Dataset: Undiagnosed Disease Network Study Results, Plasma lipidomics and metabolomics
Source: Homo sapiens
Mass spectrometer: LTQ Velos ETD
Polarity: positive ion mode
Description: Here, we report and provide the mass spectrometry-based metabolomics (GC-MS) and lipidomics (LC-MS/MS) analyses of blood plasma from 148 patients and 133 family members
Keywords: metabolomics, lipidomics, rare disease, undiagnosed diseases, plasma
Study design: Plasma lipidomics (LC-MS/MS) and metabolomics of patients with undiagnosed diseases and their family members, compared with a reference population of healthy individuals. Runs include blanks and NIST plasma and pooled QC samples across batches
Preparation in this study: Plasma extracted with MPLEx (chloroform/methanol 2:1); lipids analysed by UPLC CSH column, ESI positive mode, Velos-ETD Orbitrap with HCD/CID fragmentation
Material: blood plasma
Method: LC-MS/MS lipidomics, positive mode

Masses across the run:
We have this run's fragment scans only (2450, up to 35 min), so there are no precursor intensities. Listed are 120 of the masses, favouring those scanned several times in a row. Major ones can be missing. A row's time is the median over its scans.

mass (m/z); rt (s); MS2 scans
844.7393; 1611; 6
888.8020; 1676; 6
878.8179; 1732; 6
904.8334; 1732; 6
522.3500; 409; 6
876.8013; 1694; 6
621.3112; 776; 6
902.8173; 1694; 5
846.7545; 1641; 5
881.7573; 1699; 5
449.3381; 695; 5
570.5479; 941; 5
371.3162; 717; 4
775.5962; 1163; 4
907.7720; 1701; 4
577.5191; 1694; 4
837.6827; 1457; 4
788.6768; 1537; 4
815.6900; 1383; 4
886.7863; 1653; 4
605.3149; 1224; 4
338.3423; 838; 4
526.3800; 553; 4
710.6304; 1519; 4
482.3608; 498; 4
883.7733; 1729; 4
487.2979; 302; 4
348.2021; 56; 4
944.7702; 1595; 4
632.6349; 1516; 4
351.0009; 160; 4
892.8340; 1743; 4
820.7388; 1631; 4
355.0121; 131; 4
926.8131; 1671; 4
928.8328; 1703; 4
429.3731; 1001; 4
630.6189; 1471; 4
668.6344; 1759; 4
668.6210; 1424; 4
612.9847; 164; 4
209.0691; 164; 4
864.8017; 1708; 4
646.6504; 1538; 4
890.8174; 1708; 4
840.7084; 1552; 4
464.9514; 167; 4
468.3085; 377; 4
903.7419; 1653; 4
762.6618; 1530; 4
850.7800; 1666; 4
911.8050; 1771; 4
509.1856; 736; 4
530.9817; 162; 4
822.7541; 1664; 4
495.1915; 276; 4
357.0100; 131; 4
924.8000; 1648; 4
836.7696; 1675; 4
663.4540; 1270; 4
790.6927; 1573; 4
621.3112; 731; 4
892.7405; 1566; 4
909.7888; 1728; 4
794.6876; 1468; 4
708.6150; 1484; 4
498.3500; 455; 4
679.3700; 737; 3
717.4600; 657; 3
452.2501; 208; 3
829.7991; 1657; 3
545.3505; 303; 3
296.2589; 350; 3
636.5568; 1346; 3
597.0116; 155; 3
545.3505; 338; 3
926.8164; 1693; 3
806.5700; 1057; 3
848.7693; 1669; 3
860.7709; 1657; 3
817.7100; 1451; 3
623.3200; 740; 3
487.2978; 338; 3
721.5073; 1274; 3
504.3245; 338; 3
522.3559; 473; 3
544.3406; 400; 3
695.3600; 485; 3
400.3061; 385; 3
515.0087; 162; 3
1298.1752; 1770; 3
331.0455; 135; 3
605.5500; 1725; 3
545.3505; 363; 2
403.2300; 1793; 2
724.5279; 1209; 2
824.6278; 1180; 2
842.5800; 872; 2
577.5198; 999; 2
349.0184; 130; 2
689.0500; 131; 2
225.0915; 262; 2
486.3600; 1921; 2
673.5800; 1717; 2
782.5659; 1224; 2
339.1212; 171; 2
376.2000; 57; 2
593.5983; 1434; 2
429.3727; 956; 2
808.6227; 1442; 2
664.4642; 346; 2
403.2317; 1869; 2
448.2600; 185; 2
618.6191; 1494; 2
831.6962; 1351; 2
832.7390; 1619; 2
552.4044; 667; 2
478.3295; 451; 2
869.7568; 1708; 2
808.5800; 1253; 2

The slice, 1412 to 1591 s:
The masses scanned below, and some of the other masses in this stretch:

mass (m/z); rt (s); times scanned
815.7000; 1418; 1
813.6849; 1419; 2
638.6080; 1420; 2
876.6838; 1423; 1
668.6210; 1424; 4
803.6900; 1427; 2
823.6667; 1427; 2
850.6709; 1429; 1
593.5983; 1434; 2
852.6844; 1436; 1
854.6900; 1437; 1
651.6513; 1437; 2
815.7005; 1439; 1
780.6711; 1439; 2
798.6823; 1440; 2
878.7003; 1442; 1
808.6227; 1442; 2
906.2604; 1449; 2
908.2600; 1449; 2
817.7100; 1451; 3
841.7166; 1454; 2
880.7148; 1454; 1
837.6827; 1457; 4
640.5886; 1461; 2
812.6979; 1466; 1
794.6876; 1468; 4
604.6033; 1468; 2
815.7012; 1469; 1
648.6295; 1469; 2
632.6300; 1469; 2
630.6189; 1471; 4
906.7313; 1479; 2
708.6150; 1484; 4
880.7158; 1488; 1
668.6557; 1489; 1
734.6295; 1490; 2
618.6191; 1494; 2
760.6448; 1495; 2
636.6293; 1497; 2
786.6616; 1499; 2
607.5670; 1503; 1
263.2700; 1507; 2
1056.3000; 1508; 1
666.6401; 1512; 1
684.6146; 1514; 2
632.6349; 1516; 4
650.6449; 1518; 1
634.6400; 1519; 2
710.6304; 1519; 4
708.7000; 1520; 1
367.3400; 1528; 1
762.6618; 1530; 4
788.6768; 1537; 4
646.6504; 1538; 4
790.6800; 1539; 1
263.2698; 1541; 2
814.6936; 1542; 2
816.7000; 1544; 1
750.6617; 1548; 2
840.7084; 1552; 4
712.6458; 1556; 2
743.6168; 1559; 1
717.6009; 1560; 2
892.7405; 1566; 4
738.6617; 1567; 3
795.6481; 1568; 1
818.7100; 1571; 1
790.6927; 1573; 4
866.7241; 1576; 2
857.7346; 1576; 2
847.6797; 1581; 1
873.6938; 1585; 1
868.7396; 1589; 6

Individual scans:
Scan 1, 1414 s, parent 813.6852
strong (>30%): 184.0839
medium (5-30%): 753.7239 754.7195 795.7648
A weak lead: SM 42:2;O2, C47H93N2O6P, [M+H]+. A better scan would help confirm this. Estimated probability 0.66.
Peak assignments: 184.0839: C8H12N2O3+•

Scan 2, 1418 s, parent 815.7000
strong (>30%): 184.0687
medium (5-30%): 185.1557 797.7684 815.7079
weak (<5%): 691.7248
Composition C47H96N2O6P+; not identified further.

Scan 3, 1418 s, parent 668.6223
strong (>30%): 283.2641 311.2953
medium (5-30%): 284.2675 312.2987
Ion formula probably C41H82NO5+.
Peak assignments: 283.2641: C18H35O2+ | 311.2953: C20H39O2+

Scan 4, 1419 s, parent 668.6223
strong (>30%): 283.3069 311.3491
Ion formula probably C41H82NO5+. A better scan would help confirm this. Some main peaks are unassigned, so the spectrum may be mixed.

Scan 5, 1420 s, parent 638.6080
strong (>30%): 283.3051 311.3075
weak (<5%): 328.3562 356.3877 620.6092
Ion formula probably C40H80NO4+. Some main peaks are unassigned, so the spectrum may be mixed.

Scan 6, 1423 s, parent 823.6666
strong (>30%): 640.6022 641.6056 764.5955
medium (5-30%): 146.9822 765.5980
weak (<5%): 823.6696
C46H93N2NaO6P+; most likely C46H93N2O6P as [M+Na]+. No structure assigned. Estimated probability 0.90. Class: Sphingolipids.
Peak assignments: 146.9822: C2H5NaO4P+ | 764.5955: C43H84NNaO6P+ loss of C3H9N | 823.6696: precursor

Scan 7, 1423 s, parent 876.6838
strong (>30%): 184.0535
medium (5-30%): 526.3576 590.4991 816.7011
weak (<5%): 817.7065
Probably PC O-44:6, C52H94NO7P, as [M+H]+. A better scan would help confirm this. Estimated probability 0.75.

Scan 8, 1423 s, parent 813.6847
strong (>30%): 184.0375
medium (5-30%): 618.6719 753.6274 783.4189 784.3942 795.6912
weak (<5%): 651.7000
Probably SM 42:2;O2, C47H93N2O6P, as [M+H]+. A better scan would help confirm this. Estimated probability 0.75.
Peak assignments: 184.0375: C4H11NO5P+ | 753.6274: C44H86N2O5P+ loss of C3H8O

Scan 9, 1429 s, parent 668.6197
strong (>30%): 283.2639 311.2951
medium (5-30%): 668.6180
Ion formula probably C41H82NO5+.
Peak assignments: 283.2639: C18H35O2+ | 311.2951: C20H39O2+ | 668.6180: precursor

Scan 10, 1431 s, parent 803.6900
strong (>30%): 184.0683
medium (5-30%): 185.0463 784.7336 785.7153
Ion formula probably C46H94N2O6P+. What was isolated is the M+2 isotope of that ion.

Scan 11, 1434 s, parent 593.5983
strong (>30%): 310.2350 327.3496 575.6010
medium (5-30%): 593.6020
Ion formula probably C38H77N2O2+. A better scan would help confirm this. Estimated probability 0.87.
Candidates for C38H76N2O2 [M+H]+, with the chance of each: CCCCCCCCCCCCCCCCCC(=O)NCCNC(=O)CCCCCCCCCCCCCCCCC (0.27) | other (0.73)

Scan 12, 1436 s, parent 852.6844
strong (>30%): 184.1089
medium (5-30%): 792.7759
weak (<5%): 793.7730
A weak lead: PC 42:2, C50H96NO8P, [M+H-H2O]+. Estimated probability 0.53.

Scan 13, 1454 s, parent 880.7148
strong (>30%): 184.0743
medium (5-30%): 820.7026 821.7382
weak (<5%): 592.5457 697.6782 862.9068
Level 3: PC O-44:4 | C52H98NO7P | [M+H]+. Only the total of carbons and double bonds is known.
Peak assignments: 184.0743: C5H15NO4P+ | 592.5457: C34H75NO4P+

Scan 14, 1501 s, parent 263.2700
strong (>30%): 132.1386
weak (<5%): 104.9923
Ion formula probably C14H35N2O2+. Estimated probability 0.74.
Peak assignments: 132.1386: C7H18NO+ loss of C7H17NO

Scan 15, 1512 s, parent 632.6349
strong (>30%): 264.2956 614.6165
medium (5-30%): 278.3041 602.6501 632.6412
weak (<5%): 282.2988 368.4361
Likely inorganic or metal-containing ion. Estimated probability 0.80.

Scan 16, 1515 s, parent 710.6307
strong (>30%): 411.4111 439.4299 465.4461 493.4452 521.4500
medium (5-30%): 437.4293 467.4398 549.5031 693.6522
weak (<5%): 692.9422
Composition C43H84NO6+; not identified further. A better scan would help confirm this. Some main peaks are unassigned, so the spectrum may be mixed.

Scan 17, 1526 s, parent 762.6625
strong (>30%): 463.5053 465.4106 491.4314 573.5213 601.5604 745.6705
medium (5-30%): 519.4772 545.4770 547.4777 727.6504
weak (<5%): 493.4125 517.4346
Composition C47H88NO6+; not identified further. A better scan would help confirm this.

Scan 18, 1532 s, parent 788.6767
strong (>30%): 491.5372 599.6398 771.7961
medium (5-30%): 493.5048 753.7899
Ion formula probably C49H90NO6+. A better scan would help confirm this.

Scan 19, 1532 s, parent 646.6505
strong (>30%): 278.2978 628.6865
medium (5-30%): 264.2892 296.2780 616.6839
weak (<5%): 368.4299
Composition C43H84NO2+; not identified further. A better scan would help confirm this. Some main peaks are unassigned, so the spectrum may be mixed.

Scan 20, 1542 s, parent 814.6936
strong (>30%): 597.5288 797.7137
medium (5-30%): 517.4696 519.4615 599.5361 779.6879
Ion formula probably C51H92NO6+. A better scan would help confirm this. Some main peaks are unassigned, so the spectrum may be mixed.

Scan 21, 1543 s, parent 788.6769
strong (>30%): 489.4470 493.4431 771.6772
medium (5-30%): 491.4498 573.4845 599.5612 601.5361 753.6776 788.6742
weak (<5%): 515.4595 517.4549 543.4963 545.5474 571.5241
Ion formula probably C49H90NO6+. Estimated probability 0.74.
Peak assignments: 599.5612: C37H75O5+ loss of C12H15NO | 771.6772: C49H89NO5+• | 788.6742: precursor

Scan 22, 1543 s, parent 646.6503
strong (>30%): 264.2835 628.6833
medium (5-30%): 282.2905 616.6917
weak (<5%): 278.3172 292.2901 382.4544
Composition C43H84NO2+; not identified further. A better scan would help confirm this. Some main peaks are unassigned, so the spectrum may be mixed.

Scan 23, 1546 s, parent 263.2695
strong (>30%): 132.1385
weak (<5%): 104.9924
Ion formula probably C14H35N2O2+. Estimated probability 0.74.
Peak assignments: 132.1385: C7H18NO+ loss of C7H17NO

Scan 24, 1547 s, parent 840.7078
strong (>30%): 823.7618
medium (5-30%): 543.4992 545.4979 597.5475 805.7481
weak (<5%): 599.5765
Composition C53H94NO6+; not identified further. A better scan would help confirm this. Some main peaks are unassigned, so the spectrum may be mixed.

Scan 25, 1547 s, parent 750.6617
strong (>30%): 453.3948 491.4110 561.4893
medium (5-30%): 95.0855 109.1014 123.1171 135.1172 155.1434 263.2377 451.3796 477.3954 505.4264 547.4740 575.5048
triacylglycerol; TG 43:2; C46H84O6; [M+NH4]+. Only the total of carbons and double bonds is known.
Peak assignments: 95.0855: C7H11+ | 109.1014: C8H13+ | 123.1171: C9H15+ | 135.1172: C10H15+ | 155.1434: C10H19O+ | 263.2377: C18H31O+ | 451.3796: C28H51O4+ | 453.3948: C28H53O4+ | 477.3954: C30H53O4+ | 491.4110: C31H55O4+ | 505.4264: C32H57O4+ | 547.4740: C35H63O4+ | 561.4893: C36H65O4+ loss of C10H23NO2 | 575.5048: C37H67O4+ loss of C9H21NO2

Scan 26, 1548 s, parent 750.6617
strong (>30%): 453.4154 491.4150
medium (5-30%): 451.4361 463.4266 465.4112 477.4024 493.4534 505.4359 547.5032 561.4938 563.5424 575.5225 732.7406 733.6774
Ion formula probably C46H88NO6+. A better scan would help confirm this.

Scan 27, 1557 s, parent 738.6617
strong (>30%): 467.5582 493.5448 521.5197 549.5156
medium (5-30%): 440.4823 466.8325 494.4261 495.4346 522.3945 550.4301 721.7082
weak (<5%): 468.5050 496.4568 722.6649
Composition C45H88NO6+; not identified further. A better scan would help confirm this.

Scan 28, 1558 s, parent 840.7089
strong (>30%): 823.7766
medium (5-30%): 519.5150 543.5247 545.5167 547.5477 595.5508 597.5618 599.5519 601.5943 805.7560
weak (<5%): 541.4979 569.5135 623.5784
Ion formula probably C53H94NO6+. A better scan would help confirm this.

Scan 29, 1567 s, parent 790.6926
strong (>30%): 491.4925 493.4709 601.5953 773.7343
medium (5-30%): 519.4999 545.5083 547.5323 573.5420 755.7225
Composition C49H92NO6+; not identified further. A better scan would help confirm this.

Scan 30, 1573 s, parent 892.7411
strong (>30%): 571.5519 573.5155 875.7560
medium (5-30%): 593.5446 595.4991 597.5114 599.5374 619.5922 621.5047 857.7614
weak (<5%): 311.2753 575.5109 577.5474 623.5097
Ion formula probably C57H98NO6+.

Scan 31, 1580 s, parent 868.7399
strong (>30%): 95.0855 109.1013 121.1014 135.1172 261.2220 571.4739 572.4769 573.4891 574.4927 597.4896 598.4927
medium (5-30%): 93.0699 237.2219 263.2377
[M+NH4]+ of TG 52:6, C55H94O6 (rule-based lipid annotation).
Peak assignments: 93.0699: C7H9+ | 95.0855: C7H11+ | 109.1013: C8H13+ | 121.1014: C9H13+ | 135.1172: C10H15+ | 237.2219: C16H29O+ | 261.2220: C18H29O+ | 263.2377: C18H31O+ | 571.4739: C37H63O4+ | 573.4891: C37H65O4+ | 597.4896: C39H65O4+

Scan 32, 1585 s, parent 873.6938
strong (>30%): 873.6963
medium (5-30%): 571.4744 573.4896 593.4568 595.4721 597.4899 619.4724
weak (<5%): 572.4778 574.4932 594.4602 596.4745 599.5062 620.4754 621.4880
Comes out with scan 31, and the two masses fit one molecule, C55H94O6, as [M+NH4]+ there and [M+Na]+ here. So this ion is probably C55H94NaO6+.
Peak assignments: 571.4744: C37H63O4+ | 573.4896: C37H65O4+ | 597.4899: C39H65O4+ | 599.5062: C39H67O4+ | 873.6963: precursor

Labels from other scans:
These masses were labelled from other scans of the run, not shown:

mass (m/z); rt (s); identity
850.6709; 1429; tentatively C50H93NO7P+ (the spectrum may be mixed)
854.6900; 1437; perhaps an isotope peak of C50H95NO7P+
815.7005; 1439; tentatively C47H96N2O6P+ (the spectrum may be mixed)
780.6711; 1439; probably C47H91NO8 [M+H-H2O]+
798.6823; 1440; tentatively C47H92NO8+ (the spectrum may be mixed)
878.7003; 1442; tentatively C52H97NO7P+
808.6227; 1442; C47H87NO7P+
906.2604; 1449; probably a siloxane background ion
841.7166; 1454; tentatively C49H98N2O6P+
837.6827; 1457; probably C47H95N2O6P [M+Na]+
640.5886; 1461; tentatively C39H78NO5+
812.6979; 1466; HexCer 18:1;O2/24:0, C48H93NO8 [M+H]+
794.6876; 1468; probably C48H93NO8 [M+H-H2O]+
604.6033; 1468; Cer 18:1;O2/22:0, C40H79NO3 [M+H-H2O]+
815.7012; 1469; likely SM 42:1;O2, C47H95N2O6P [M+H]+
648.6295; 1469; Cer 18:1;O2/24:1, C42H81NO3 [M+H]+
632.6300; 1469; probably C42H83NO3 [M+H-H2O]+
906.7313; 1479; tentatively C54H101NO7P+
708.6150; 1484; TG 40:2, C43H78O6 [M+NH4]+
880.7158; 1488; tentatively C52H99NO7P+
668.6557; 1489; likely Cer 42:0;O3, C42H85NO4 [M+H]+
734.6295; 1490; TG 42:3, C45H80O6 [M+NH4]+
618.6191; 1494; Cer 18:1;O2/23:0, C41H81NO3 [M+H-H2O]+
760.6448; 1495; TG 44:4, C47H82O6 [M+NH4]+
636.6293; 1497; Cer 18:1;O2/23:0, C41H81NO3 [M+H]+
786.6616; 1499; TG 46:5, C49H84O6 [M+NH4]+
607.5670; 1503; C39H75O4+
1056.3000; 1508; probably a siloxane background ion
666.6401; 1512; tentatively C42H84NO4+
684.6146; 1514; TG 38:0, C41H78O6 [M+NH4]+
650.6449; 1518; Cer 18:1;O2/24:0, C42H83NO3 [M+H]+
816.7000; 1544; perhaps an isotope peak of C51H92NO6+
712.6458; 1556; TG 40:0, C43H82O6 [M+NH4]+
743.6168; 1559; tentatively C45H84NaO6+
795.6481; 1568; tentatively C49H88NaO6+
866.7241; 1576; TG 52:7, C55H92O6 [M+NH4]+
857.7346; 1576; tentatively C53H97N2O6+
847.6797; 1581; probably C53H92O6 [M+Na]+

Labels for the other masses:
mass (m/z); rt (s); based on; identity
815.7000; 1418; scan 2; probably C47H96N2O6P+
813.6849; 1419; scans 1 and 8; likely SM 42:2;O2, C47H93N2O6P [M+H]+
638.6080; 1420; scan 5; tentatively C40H80NO4+ (the spectrum may be mixed)
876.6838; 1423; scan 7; likely PC O-44:6, C52H94NO7P [M+H]+
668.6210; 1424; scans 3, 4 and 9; tentatively C41H82NO5+
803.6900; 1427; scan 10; perhaps an isotope peak of C46H94N2O6P+
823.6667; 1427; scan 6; probably C46H93N2O6P [M+Na]+
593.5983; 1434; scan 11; tentatively C38H77N2O2+
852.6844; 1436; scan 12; tentatively PC 42:2, C50H96NO8P [M+H-H2O]+
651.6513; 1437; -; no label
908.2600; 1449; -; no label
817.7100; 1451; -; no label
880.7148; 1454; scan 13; PC O-44:4, C52H98NO7P [M+H]+
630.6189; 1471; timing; probably [M+H-H2O]+ of the molecule that gives 648.6295 (Cer 18:1;O2/24:1)
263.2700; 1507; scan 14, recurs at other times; tentatively C14H35N2O2+ (perhaps background, or a peak's tail)
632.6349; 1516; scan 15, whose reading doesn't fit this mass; no label
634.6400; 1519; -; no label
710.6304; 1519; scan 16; probably C43H84NO6+ (the spectrum may be mixed)
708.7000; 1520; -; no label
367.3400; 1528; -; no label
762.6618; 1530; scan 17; probably C47H88NO6+
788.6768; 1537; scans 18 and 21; tentatively C49H90NO6+
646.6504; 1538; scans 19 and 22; probably C43H84NO2+ (the spectrum may be mixed)
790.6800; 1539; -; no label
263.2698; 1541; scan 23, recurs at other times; tentatively C14H35N2O2+ (perhaps background, or a peak's tail)
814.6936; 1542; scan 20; tentatively C51H92NO6+ (the spectrum may be mixed)
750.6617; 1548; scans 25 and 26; TG 43:2, C46H84O6 [M+NH4]+
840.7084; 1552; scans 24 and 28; probably C53H94NO6+ (the spectrum may be mixed)
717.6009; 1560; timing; probably [M+Na]+ of the molecule that gives 712.6458 (TG 40:0)
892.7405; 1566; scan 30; tentatively C57H98NO6+
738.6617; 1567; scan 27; probably C45H88NO6+
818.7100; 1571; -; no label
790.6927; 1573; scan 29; probably C49H92NO6+
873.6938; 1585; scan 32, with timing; probably [M+Na]+ of the molecule that gives 868.7396 (TG 52:6)
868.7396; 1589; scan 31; TG 52:6, C55H94O6 [M+NH4]+

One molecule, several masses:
- At 1469 s, 2 masses probably come from one molecule, Cer 18:1;O2/24:1 (C42H81NO3): 648.6295 [M+H]+ and 630.6189 [M+H-H2O]+.
- At 1556 s, 2 masses probably come from one molecule, TG 40:0 (C43H82O6): 712.6458 [M+NH4]+ and 717.6009 [M+Na]+.
- At 1589 s, 2 masses probably come from one molecule, TG 52:6 (C55H94O6): 868.7396 [M+NH4]+ and 873.6938 [M+Na]+.